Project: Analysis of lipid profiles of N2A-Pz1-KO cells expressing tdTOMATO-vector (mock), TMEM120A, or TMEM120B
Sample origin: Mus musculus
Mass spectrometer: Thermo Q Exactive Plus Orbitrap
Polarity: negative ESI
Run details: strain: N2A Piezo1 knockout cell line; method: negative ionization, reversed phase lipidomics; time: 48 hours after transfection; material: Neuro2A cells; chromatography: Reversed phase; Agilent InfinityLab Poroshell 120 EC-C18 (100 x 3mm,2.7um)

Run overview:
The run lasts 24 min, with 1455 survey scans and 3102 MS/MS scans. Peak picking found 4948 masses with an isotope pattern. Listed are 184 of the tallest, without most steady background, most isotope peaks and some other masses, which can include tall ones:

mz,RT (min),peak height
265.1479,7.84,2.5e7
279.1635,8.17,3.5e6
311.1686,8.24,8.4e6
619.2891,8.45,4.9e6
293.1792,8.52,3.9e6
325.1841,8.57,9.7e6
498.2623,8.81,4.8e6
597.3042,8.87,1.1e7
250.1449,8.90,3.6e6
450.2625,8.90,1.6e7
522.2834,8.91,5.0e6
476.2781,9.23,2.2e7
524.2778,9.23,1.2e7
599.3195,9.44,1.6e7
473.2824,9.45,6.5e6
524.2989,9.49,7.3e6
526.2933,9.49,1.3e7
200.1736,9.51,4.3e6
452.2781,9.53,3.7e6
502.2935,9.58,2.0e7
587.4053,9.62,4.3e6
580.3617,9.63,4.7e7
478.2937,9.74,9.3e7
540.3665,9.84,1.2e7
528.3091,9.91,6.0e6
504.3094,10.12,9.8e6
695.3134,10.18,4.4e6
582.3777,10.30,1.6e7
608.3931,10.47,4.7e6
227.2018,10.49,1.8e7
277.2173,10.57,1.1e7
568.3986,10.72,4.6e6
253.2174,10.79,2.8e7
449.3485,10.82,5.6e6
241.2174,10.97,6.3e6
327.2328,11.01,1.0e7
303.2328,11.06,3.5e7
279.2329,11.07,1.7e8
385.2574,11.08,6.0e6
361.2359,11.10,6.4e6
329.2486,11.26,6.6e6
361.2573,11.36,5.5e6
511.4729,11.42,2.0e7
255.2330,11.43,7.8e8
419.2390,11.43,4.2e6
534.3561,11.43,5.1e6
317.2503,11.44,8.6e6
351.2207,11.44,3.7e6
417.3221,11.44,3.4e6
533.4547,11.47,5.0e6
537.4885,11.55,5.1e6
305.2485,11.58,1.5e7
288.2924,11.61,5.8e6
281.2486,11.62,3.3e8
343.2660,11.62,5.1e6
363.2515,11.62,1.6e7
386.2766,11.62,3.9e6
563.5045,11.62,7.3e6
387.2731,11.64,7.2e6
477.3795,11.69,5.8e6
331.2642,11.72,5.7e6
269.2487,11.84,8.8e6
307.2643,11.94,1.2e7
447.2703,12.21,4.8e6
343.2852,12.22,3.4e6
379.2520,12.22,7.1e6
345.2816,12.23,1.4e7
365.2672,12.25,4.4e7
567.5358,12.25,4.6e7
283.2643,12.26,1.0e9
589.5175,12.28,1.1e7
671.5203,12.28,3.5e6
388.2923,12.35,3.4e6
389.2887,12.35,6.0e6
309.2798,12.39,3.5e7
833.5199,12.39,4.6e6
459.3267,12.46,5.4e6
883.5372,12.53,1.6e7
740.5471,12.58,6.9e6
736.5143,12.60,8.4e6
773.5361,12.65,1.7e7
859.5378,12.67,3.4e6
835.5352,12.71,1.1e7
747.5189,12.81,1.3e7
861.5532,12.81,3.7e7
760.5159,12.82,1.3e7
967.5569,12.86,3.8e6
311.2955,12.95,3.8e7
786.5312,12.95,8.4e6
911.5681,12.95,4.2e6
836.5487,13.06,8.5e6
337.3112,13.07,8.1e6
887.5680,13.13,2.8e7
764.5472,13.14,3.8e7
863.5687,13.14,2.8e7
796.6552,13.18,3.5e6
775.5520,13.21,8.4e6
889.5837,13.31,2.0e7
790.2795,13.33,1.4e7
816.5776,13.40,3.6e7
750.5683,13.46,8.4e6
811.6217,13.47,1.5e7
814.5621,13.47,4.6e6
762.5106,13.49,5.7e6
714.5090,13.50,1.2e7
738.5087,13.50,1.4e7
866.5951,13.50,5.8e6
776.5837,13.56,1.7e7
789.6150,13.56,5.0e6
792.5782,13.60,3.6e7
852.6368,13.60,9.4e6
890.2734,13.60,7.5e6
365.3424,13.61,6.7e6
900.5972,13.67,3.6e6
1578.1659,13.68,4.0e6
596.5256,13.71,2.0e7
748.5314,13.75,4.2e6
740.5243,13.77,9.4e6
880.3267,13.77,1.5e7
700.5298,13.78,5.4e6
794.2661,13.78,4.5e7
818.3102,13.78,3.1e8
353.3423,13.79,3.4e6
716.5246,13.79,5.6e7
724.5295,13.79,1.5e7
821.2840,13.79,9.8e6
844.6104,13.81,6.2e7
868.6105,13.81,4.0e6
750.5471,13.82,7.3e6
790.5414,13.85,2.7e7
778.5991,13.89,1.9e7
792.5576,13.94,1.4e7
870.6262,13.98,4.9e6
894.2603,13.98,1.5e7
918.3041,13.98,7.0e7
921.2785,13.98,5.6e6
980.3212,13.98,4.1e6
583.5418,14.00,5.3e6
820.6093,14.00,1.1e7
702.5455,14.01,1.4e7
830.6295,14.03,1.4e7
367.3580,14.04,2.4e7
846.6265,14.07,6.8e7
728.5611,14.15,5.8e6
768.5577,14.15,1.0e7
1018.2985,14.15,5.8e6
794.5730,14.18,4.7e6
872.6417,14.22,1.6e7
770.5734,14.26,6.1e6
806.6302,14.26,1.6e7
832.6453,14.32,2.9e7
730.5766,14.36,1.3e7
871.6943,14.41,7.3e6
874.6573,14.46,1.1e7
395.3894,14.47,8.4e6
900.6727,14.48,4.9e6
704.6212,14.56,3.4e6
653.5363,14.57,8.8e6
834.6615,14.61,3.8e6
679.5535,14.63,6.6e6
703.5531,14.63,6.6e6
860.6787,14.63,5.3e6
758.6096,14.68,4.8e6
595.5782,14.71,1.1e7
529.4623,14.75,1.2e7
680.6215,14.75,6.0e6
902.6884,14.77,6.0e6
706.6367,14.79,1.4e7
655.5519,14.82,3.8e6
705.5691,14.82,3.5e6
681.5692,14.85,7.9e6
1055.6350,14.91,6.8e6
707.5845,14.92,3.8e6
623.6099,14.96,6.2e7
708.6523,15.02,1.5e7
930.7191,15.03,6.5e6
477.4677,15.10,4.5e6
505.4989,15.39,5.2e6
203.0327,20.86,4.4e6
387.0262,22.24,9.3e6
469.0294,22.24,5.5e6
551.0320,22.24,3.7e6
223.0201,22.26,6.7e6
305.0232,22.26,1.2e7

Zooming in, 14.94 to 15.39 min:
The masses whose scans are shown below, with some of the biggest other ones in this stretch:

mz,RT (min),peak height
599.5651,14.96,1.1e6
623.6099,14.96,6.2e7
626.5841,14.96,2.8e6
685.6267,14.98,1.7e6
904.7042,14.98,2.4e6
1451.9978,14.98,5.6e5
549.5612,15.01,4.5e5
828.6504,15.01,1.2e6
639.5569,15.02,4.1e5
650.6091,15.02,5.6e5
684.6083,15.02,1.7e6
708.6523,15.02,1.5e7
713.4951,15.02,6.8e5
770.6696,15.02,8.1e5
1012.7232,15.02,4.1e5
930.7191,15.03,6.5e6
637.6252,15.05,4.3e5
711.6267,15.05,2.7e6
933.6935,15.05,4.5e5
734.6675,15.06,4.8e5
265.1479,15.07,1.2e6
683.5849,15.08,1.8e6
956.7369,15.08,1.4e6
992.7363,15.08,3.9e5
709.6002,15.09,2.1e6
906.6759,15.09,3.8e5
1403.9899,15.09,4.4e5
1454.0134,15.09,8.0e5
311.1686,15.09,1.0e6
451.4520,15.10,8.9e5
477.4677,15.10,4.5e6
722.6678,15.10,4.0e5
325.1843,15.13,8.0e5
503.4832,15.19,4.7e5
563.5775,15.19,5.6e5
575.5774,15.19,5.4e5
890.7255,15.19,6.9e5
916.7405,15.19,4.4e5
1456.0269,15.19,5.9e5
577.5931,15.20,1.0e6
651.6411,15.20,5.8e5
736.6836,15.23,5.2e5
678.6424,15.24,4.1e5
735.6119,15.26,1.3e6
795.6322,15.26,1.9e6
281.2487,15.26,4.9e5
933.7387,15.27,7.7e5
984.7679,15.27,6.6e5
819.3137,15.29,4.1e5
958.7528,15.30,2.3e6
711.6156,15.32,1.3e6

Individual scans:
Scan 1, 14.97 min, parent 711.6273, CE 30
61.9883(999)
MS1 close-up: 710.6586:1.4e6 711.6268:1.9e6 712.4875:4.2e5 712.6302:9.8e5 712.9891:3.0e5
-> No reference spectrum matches. Formula candidates: C42H83N2O6-, score 0.53.

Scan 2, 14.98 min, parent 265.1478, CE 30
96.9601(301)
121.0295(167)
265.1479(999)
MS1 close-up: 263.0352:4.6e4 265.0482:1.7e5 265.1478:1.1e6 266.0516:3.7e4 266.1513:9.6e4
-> [M-H]- of C12H26O4S; probably Dodecyl sulfate, CCCCCCCCCCCCOS(=O)(=O)O or a near isomer. (p = 0.73). Class: Organic sulfuric acids and derivatives.
Annotated peaks:
  m/z 96.9601 HO4S-
  m/z 265.1479 precursor

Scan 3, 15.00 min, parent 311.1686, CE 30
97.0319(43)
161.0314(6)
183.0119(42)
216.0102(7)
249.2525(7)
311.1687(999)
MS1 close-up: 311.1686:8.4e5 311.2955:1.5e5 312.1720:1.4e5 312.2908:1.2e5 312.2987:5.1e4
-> Ion formula C17H27O3S-; adduct and structure open. A better scan would help confirm this.

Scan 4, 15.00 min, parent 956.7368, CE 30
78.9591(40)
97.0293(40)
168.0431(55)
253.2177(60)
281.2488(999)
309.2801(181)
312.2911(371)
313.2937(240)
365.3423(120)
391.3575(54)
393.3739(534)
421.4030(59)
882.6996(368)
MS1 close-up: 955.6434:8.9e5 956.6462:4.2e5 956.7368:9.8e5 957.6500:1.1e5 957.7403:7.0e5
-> [M+CH3COO]- of PC 18:1_26:1, C52H100NO8P (rule-based lipid annotation).
Annotated peaks:
  m/z 78.9591 O3P-
  m/z 97.0293 C5H5O2-
  m/z 168.0431 C4H11NO4P-
  m/z 253.2177 C16H29O2-
  m/z 281.2488 C18H33O2-
  m/z 309.2801 C20H37O2-
  m/z 312.2911 C19H38NO2-
  m/z 365.3423 C24H45O2-
  m/z 391.3575 C26H47O2-
  m/z 393.3739 C26H49O2-
  m/z 421.4030 C28H53O2-

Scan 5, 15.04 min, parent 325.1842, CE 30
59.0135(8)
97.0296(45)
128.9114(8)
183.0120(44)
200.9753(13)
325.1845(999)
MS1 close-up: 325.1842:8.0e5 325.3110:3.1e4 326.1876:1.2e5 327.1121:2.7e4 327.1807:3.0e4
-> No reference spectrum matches. Formula candidates: C18H29O3S-, score 0.76. If right, neutral C18H30O3S, [M-H]-. Assuming C18H29O3S-: fragment formulas: 183.0120 C8H7O3S-, 97.0296 C5H5O2-, 59.0135 C2H3O2-.

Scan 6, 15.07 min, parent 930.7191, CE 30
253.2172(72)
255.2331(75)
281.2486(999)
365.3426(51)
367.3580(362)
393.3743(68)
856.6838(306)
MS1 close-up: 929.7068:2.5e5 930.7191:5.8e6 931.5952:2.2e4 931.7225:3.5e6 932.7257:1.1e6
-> The fragments point to phosphatidylcholine: PC 18:1_24:0, C50H98NO8P, [M+CH3COO]-.
Annotated peaks:
  m/z 253.2172 C16H29O2-
  m/z 255.2331 C16H31O2-
  m/z 281.2486 C18H33O2-
  m/z 365.3426 C24H45O2-
  m/z 367.3580 C24H47O2-
  m/z 393.3743 C26H49O2-

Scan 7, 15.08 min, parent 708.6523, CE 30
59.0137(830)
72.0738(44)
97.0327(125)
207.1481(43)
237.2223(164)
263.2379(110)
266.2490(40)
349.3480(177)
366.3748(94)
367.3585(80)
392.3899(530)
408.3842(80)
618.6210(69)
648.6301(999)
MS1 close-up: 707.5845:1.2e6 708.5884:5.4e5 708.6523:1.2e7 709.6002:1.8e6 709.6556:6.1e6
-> Ion formula C44H86NO5-; adduct and structure open. (p = 1.00).
Annotated peaks:
  m/z 59.0137 C2H3O2-
  m/z 237.2223 C16H29O-
  m/z 263.2379 C18H31O-
  m/z 266.2490 C17H32NO-
  m/z 349.3480 C24H45O-
  m/z 366.3748 C24H48NO-
  m/z 367.3585 C24H47O2-
  m/z 392.3899 C26H50NO-
  m/z 408.3842 C26H50NO2-
  m/z 618.6210 C41H80NO2- (C3H6O3 lost)
  m/z 648.6301 C42H82NO3- (C2H4O2 lost)

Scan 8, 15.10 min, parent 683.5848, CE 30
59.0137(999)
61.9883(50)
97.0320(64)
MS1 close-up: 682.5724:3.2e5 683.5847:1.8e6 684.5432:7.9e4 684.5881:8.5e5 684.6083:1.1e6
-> Ion formula probably C41H79O7-. (p = 0.61).
Annotated peaks:
  m/z 59.0137 C2H3O2-

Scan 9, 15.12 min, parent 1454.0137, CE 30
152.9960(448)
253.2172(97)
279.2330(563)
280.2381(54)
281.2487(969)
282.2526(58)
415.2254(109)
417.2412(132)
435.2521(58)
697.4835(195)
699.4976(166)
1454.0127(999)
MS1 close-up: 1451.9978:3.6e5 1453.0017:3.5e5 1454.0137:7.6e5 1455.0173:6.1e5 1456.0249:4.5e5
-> Ion formula probably C81H147O17P2-. The call may need more than this one scan. (p = 0.62).
Annotated peaks:
  m/z 152.9960 C3H6O5P-
  m/z 253.2172 C16H29O2-
  m/z 279.2330 C18H31O2-
  m/z 281.2487 C18H33O2-
  m/z 1454.0127 precursor

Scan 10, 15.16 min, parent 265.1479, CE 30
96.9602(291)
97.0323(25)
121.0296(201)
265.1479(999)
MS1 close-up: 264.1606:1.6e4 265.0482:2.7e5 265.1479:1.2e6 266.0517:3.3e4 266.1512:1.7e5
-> [M-H]- of C12H26O4S; probably Dodecyl sulfate, CCCCCCCCCCCCOS(=O)(=O)O or a near isomer. (p = 0.73). Class: Organic sulfuric acids and derivatives.
Annotated peaks:
  m/z 96.9602 HO4S-
  m/z 265.1479 precursor

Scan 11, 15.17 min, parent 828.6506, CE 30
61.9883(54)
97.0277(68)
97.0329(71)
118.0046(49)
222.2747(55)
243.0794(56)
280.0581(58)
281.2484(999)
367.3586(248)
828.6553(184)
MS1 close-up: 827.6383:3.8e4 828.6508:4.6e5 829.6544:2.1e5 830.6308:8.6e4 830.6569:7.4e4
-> C47H91NO8P-; most likely C47H92NO8P as [M-H]-. No structure assigned. (p = 0.88).
Annotated peaks:
  m/z 243.0794 C11H16O4P-
  m/z 280.0581 C9H15NO7P-
  m/z 281.2484 C18H33O2-
  m/z 367.3586 C24H47O2-
  m/z 828.6553 precursor

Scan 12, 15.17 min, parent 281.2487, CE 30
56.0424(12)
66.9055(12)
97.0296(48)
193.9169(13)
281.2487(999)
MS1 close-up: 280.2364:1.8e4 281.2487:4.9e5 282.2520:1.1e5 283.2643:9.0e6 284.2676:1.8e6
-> Ion formula probably C18H33O2-. Possibly formed in the source. (p = 0.55).
Annotated peaks:
  m/z 97.0296 C5H5O2-
  m/z 281.2487 precursor

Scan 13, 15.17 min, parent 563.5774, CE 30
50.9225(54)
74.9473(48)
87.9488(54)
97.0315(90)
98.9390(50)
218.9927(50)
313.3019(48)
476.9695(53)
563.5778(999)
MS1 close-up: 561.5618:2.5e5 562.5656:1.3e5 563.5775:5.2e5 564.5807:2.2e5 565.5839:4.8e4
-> Reads as inorganic or metal-containing ion. (p = 0.65)

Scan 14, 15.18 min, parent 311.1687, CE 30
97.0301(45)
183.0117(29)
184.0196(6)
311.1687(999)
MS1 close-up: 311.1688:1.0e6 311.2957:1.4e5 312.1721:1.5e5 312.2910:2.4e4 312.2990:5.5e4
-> [M-H]- of C17H28O3S; a weak lead is 4-undecan-3-ylbenzenesulfonic acid, CCCCCCCCC(CC)c1ccc(S(=O)(=O)O)cc1 or something close to it. (p = 0.51). Class: Benzene and substituted derivatives.
Annotated peaks:
  m/z 97.0301 C5H5O2-
  m/z 183.0117 C8H7O3S-
  m/z 184.0196 C8H8O3S-•
  m/z 311.1687 precursor
Ranked candidates for C17H28O3S [M-H]-:
  4-undecan-3-ylbenzenesulfonic acid, CCCCCCCCC(CC)c1ccc(S(=O)(=O)O)cc1 (7%)
  4-undecan-2-ylbenzenesulfonic acid, CCCCCCCCCC(C)c1ccc(S(=O)(=O)O)cc1 (6%)
  C11-LAS, CCCCCCC(CCCC)c1ccc(S(=O)(=O)O)cc1 (3%)
  not listed (84%)

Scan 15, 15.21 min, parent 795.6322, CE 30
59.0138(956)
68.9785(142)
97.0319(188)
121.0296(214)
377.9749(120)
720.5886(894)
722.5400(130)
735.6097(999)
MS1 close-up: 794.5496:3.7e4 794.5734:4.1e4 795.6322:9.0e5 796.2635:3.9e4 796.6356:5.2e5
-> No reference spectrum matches. Formula: undetermined. Mass differences fit C2H4O2 to 735.6097. By mass alone: 59.0138 C2H3O2-.

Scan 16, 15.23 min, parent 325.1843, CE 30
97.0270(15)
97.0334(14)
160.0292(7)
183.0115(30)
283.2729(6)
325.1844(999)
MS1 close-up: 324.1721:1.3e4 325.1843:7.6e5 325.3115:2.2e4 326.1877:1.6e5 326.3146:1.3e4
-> Ion formula C18H29O3S-; adduct and structure open. A better scan would help confirm this.

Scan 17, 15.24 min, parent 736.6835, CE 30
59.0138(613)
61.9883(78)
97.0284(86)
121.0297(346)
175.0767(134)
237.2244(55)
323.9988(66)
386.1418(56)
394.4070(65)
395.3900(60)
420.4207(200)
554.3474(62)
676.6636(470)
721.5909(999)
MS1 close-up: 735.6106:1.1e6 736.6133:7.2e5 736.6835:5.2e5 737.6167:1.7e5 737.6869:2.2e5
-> Ion formula probably C46H90NO5-. (p = 0.86) The spectrum may be mixed.
Annotated peaks:
  m/z 59.0138 C2H3O2-
  m/z 121.0297 C7H5O2-
  m/z 175.0767 C11H11O2-
  m/z 394.4070 C26H52NO-
  m/z 395.3900 C26H51O2-
  m/z 420.4207 C28H54NO-
  m/z 676.6636 C44H86NO3- (C2H4O2 lost)

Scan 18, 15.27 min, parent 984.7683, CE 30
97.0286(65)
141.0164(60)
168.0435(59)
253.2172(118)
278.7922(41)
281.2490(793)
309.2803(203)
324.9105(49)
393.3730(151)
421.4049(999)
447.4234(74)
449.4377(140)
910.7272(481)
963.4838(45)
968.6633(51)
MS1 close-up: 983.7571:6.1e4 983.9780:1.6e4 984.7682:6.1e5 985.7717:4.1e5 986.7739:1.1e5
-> Level 3: PC 20:1_26:1 | C54H104NO8P | [M+CH3COO]-. Chain lengths come from the fragments; sn-positions and double-bond positions are open.
Annotated peaks:
  m/z 97.0286 C5H5O2-
  m/z 168.0435 C4H11NO4P-
  m/z 253.2172 C16H29O2-
  m/z 281.2490 C18H33O2-
  m/z 309.2803 C20H37O2-
  m/z 393.3730 C26H49O2-
  m/z 421.4049 C28H53O2-
  m/z 447.4234 C30H55O2-
  m/z 449.4377 C30H57O2-
  m/z 910.7272 C53H101NO8P- (C3H6O2 lost)

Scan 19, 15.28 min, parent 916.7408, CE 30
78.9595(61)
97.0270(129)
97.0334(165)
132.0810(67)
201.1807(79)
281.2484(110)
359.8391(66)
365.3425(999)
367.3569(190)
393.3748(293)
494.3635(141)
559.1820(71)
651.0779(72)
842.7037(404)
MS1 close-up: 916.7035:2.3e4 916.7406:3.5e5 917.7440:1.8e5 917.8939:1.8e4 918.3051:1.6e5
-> Likely the lipid PC O-42:1 (C50H100NO7P, [M+CH3COO]-). (p = 0.80).
Annotated peaks:
  m/z 78.9595 O3P-
  m/z 132.0810 C9H10N-
  m/z 281.2484 C18H33O2-
  m/z 365.3425 C24H45O2-
  m/z 367.3569 C24H47O2-
  m/z 393.3748 C26H49O2-

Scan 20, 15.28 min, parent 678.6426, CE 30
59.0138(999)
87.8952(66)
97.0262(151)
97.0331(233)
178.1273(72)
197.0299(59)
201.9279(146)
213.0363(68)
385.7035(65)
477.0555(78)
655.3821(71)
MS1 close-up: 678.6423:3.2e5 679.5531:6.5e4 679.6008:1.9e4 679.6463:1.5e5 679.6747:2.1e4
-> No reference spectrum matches. Formula candidates: C43H84NO4-, score 0.37. By mass alone: 59.0138 C2H3O2-.

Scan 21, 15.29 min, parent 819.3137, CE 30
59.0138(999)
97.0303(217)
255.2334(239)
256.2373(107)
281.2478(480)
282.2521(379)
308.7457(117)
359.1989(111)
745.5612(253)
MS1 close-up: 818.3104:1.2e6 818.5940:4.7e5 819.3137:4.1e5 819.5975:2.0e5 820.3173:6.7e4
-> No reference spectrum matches. Formula: undetermined. By mass alone: 97.0303 C5H5O2-, 59.0138 C2H3O2-.

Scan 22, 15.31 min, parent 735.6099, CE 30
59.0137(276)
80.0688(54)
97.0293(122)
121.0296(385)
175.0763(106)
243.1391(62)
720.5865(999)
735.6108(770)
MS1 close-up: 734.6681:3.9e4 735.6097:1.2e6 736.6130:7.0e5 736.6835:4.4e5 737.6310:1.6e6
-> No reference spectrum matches. Formula candidates: C52H79O2-, score 0.71. If right, neutral C52H80O2, [M-H]-. Assuming C52H79O2-: assigned product ions: 243.1391 C16H19O2-, 175.0763 C11H11O2-, 121.0296 C7H5O2-, 97.0293 C5H5O2-, 59.0137 C2H3O2-.

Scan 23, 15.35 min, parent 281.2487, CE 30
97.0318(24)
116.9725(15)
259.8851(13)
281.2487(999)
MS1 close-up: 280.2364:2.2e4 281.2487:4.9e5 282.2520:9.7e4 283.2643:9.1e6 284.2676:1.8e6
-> Ion formula C18H33O2-; adduct and structure open. Possibly formed in the source.

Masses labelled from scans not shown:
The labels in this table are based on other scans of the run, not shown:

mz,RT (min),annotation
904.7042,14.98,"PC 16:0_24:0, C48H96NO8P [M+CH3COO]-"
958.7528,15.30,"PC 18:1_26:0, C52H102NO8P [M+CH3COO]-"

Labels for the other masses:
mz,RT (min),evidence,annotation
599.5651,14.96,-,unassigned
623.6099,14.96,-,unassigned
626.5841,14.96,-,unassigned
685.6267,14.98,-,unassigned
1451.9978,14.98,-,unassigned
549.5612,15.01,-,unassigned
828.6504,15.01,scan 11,probably C47H92NO8P [M-H]-
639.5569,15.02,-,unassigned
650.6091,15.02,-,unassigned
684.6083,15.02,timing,probably [M+Cl]- of the molecule that gives 708.6523 (C42H83NO3)
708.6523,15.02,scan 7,"C44H86NO5-, which with 684.6083 and 711.6267 fits [M+CH3COO]- of C42H83NO3"
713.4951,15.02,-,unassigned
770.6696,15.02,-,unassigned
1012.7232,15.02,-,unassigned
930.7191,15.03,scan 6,"PC 18:1_24:0, C50H98NO8P [M+CH3COO]-"
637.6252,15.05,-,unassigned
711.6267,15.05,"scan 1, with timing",probably [M+NO3]- of the molecule that gives 708.6523 (C42H83NO3)
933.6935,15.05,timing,probably [M+NO3]- of the molecule that gives 930.7191 (PC 18:1_24:0)
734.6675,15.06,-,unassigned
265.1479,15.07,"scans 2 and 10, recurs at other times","likely Dodecyl sulfate or an isomer, C12H26O4S [M-H]-, usually a lab contaminant (perhaps background, or a peak's tail)"
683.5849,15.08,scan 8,tentatively C41H79O7-
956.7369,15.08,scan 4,"PC 18:1_26:1, C52H100NO8P [M+CH3COO]-"
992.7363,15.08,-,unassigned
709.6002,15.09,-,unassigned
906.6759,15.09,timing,probably [M+Cl]- of the molecule that gives 930.7191 (PC 18:1_24:0)
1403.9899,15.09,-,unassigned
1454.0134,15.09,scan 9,tentatively C81H147O17P2-
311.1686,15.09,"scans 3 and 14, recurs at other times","tentatively 4-undecan-3-ylbenzenesulfonic acid or an isomer, C17H28O3S [M-H]-, usually a lab contaminant (perhaps background, or a peak's tail)"
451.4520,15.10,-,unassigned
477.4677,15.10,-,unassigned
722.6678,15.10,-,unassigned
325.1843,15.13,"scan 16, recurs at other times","probably C18H29O3S- (perhaps background, or a peak's tail)"
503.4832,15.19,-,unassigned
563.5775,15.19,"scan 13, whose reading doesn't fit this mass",unassigned
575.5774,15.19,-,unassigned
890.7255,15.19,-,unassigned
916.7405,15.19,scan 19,"likely PC O-42:1, C50H100NO7P [M+CH3COO]-"
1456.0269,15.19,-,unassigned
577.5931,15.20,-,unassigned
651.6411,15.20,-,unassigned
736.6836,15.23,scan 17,tentatively C46H90NO5- (the spectrum may be mixed)
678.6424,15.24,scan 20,unassigned
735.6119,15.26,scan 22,unassigned
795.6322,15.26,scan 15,unassigned
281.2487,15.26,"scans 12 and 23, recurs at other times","tentatively C18H33O2- (perhaps background, or a peak's tail)"
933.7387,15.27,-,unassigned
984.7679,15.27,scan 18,"PC 20:1_26:1, C54H104NO8P [M+CH3COO]-"
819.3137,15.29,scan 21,unassigned
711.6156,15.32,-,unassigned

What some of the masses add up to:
- At 15.02 min, 3 masses probably come from one molecule, C42H83NO3: 708.6523 [M+CH3COO]-, 684.6083 [M+Cl]- and 711.6267 [M+NO3]-.
- At 15.03 min, 3 masses probably come from one molecule, PC 18:1_24:0 (C50H98NO8P): 930.7191 [M+CH3COO]-, 906.6759 [M+Cl]- and 933.6935 [M+NO3]-.